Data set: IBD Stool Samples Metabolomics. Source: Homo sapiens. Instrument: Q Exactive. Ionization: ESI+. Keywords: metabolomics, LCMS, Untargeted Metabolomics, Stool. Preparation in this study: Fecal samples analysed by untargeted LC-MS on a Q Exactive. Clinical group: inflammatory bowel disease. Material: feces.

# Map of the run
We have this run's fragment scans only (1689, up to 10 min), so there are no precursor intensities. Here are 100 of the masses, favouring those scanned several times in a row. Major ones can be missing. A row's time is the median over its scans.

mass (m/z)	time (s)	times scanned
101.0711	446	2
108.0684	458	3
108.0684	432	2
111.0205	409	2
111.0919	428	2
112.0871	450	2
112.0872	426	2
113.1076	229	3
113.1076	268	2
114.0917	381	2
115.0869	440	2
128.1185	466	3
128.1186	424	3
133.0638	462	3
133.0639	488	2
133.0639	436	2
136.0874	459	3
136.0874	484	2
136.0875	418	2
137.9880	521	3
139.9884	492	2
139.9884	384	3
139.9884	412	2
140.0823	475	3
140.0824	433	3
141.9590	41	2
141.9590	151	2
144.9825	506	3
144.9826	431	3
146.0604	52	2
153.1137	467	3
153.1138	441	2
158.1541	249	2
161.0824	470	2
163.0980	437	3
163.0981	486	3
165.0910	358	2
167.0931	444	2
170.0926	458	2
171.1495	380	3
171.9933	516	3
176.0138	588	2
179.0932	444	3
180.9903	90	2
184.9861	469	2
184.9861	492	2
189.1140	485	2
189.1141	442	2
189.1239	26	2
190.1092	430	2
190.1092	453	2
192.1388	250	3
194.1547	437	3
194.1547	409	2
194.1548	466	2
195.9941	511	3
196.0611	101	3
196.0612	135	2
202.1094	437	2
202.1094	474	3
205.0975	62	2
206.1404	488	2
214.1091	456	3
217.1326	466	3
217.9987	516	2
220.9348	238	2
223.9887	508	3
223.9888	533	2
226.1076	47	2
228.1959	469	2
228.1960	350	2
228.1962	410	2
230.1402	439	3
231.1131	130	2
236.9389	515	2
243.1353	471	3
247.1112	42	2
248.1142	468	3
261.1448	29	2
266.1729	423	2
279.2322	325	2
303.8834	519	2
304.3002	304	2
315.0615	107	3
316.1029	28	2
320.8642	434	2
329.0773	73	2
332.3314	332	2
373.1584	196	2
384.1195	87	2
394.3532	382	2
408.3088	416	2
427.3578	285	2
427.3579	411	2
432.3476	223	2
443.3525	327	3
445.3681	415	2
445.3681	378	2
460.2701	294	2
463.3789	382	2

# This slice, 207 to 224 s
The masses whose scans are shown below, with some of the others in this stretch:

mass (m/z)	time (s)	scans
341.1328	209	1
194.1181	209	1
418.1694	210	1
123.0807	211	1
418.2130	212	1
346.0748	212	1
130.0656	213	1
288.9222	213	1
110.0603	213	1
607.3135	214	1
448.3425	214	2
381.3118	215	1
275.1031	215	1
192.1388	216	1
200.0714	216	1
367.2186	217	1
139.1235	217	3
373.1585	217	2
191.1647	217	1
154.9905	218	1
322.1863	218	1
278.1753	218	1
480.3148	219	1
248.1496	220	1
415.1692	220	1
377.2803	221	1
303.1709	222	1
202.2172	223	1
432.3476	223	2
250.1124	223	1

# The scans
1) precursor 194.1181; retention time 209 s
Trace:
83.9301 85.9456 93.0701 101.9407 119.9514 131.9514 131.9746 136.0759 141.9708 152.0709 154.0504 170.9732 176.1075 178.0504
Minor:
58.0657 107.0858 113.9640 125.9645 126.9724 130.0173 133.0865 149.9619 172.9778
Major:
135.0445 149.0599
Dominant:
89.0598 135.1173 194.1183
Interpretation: Losses from the precursor: H2O to 176.1075, C2H7N to 149.0599, C3H9N to 135.0445. Ion formula probably C11H16NO2+. This spectrum alone may not be enough to confirm it. Estimated probability 0.83.
Structure candidates, most likely first:
- (3-carboxyphenyl)methyl-trimethylazanium, C[N+](C)(C)Cc1cccc(C(=O)O)c1 as [M]+ (16%)
- (4-carboxyphenyl)methyl-trimethylazanium, C[N+](C)(C)Cc1ccc(C(=O)O)cc1 as [M]+ (12%)
- 1,3-Benzodioxolylbutanamine, CCC(N)Cc1ccc2c(c1)OCO2 as [M+H]+ (8%)
- other (64%)

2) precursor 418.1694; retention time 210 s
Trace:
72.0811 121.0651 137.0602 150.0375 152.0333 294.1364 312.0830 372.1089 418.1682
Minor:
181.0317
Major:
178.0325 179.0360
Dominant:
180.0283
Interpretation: Small ions: 137.0602 C8H9O2+, 72.0811 C4H10N+. No formula scored well. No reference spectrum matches.

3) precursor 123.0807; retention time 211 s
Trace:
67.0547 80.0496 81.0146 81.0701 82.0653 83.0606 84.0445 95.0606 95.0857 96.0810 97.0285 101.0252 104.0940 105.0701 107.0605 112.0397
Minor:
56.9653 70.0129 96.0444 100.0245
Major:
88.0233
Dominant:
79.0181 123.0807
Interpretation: C8H11O+; most likely C8H10O as [M+H]+. No structure assigned.

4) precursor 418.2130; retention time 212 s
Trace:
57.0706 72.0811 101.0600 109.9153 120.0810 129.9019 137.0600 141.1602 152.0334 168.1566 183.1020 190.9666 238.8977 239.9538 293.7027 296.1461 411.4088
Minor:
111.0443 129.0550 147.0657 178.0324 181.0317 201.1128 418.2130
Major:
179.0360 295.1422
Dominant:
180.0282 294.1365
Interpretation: Small ions: 147.0657 C6H11O4+, 137.0600 C8H9O2+, 129.0550 C6H9O3+, 120.0810 C8H10N+, 111.0443 C6H7O2+. No formula scored well. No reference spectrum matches.

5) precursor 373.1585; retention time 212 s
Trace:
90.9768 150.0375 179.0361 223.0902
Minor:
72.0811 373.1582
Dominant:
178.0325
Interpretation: Neutral formula C20H24N2O3S ([M+H]+); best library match Desacetyldiltiazem, SMILES C(CN(C)C)N1C(=O)C(O)C(c2ccc(OC)cc2)Sc2ccccc21.

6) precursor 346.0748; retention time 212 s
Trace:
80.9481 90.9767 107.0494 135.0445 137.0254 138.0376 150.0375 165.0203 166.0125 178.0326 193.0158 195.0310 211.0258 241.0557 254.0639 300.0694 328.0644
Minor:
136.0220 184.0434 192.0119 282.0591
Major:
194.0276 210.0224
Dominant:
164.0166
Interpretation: Losses from the precursor: CH2O2 + H2O to 282.0591. [M+H]+ of C17H15NO5S; best candidate, uncertain: O=C(O)CN1C(=O)C(O)C(c2ccc(O)cc2)Sc2ccccc21. Estimated probability 0.67.
Structure candidates for C17H15NO5S [M+H]+, most likely first:
- O=C(O)CN1C(=O)C(O)C(c2ccc(O)cc2)Sc2ccccc21 (67%)
- other (33%)

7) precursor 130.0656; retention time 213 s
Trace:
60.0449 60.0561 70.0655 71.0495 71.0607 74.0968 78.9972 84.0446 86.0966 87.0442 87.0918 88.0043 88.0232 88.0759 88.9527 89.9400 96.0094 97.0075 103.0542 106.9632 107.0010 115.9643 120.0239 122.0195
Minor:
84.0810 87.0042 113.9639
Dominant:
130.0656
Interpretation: Ion formula C9H8N+; adduct and structure open. May be an in-source fragment.

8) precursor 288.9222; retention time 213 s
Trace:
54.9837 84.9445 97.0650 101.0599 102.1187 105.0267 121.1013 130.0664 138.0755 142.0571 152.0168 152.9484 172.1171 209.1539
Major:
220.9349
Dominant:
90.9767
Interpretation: Reads as inorganic or metal-containing ion. A better scan would help confirm this. Estimated probability 0.78.

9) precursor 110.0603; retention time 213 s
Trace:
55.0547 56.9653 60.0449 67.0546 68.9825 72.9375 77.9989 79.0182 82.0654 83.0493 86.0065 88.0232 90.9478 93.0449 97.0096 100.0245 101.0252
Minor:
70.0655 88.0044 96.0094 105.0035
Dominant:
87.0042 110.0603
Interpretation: Ion formula probably C6H8NO+. May be an in-source fragment. Much of the strong signal is not assigned to this ion.

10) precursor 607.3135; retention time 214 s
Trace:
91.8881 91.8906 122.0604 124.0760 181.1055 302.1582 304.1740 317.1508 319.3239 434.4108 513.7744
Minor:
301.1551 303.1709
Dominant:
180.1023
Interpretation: Ion formula probably C33H43N4O7+. Estimated probability 0.89. Class: Tetrapyrroles and derivatives.

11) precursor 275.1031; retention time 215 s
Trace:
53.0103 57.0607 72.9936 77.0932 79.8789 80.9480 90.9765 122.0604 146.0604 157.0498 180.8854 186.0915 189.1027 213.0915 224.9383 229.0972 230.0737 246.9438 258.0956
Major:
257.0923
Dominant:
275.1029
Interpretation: Losses from the precursor: H2O to 257.0923, CH2O2 to 229.0972, C5H7NO3 to 146.0604. C14H15N2O4+; most likely C14H14N2O4 as [M+H]+. No structure assigned. Estimated probability 0.85.

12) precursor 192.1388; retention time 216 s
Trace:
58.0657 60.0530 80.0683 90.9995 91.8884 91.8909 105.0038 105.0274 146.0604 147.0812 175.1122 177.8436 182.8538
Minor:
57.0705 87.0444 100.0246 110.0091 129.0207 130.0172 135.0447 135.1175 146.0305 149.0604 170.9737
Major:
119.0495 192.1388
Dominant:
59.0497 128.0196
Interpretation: Ion formula probably C12H18NO+.

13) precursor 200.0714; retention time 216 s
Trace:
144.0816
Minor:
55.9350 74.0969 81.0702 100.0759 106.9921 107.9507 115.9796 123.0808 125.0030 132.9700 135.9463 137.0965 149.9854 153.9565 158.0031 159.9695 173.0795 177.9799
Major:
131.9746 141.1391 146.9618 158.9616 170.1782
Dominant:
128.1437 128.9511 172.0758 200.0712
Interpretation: Losses from the precursor: CO to 172.0758. Small ions: 137.0965 C9H13O+, 123.0808 C8H11O+. No formula scored well. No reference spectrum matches.

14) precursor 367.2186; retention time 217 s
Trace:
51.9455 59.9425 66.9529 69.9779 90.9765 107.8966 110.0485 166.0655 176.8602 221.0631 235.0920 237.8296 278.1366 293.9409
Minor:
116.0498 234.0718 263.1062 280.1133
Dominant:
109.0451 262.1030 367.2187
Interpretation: [M+H]+ of C23H27FN2O; best candidate, uncertain: CCCCN(C)CCCC1(c2ccc(F)cc2)OCc2cc(C#N)ccc21. Estimated probability 0.66.
Structure candidates for C23H27FN2O [M+H]+, most likely first:
- CCCCN(C)CCCC1(c2ccc(F)cc2)OCc2cc(C#N)ccc21 (66%)
- other (34%)

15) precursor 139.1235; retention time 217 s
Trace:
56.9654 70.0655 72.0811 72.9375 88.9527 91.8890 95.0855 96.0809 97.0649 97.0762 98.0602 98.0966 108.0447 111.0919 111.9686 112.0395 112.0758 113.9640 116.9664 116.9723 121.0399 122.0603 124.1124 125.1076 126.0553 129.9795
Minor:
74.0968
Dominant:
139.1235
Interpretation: Losses from the precursor: C2H4 to 111.0919, C3H6 to 97.0762. Ion formula probably C8H15N2+. This spectrum alone may not be enough to confirm it. Estimated probability 0.70.

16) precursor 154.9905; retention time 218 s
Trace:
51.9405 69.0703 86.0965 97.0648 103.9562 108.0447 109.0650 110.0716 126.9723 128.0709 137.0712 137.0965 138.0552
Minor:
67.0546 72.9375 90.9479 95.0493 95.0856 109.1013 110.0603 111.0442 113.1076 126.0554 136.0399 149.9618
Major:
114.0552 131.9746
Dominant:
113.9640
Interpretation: Probably not a sample metabolite as such: iron adduct ion, FeC4H7N2O+. Estimated probability 0.97.

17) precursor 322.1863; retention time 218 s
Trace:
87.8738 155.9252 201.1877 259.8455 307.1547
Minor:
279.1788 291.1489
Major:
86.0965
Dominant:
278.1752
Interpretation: Ion formula C14H28NO7+; adduct and structure open. A better scan would help confirm this. Much of the strong signal is not assigned to this ion.

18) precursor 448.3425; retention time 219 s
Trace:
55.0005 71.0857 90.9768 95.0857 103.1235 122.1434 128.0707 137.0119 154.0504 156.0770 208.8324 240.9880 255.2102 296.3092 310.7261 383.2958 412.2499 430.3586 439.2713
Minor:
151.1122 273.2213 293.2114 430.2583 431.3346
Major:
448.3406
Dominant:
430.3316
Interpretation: Ion formula C27H46NO4+; adduct and structure open. Estimated probability 0.98.

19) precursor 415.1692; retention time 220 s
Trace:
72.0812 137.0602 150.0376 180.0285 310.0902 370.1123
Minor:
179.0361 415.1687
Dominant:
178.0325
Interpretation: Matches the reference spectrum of Diltiazem. Formula C22H26N2O4S, ion [M+H]+, structure COc1ccc(C2Sc3ccccc3N(CCN(C)C)C(=O)C2OC(C)=O)cc1.

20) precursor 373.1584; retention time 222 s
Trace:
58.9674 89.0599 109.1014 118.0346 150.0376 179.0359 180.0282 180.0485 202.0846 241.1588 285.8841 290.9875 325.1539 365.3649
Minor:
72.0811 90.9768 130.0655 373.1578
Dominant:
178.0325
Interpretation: Desacetyldiltiazem, COc1ccc(C2Sc3ccccc3N(CCN(C)C)C(=O)C2O)cc1; C20H24N2O3S, [M+H]+. No standard was run. Estimated probability 0.94.
Structure candidates for C20H24N2O3S [M+H]+, most likely first:
- Desacetyldiltiazem, COc1ccc(C2Sc3ccccc3N(CCN(C)C)C(=O)C2O)cc1 (94%)
- other (6%)

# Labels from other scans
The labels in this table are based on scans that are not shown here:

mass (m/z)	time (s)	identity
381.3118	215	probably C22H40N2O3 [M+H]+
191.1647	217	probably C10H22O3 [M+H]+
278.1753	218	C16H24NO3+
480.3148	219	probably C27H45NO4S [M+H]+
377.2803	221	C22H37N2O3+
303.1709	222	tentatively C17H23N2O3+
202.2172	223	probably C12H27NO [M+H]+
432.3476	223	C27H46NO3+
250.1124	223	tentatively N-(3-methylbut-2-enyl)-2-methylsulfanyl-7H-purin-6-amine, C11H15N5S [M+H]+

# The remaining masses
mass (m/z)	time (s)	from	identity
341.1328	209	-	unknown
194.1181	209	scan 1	tentatively C11H16NO2+
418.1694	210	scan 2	unknown
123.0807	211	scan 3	probably C8H10O [M+H]+
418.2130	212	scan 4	unknown
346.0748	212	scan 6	tentatively O=C(O)CN1C(=O)C(O)C(c2ccc(O)cc2)Sc2ccccc21, C17H15NO5S [M+H]+
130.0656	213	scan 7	probably C9H8N+
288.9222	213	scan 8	probably an inorganic or metal-containing ion
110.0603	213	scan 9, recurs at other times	tentatively C6H8NO+ (the spectrum may be mixed) (perhaps background, or a peak's tail)
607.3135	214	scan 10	tentatively C33H43N4O7+
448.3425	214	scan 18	C27H46NO4+
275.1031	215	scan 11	probably C14H14N2O4 [M+H]+
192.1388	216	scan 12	tentatively C12H18NO+
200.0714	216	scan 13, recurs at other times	unknown (perhaps background, or a peak's tail)
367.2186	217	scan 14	tentatively CCCCN(C)CCCC1(c2ccc(F)cc2)OCc2cc(C#N)ccc21, C23H27FN2O [M+H]+
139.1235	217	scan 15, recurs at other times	tentatively C8H15N2+ (perhaps background, or a peak's tail)
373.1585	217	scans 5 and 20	putatively Desacetyldiltiazem, C20H24N2O3S [M+H]+
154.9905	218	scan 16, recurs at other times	probably an iron adduct ion (perhaps background, or a peak's tail)
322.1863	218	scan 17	probably C14H28NO7+ (the spectrum may be mixed)
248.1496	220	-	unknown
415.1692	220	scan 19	putatively Diltiazem, C22H26N2O4S [M+H]+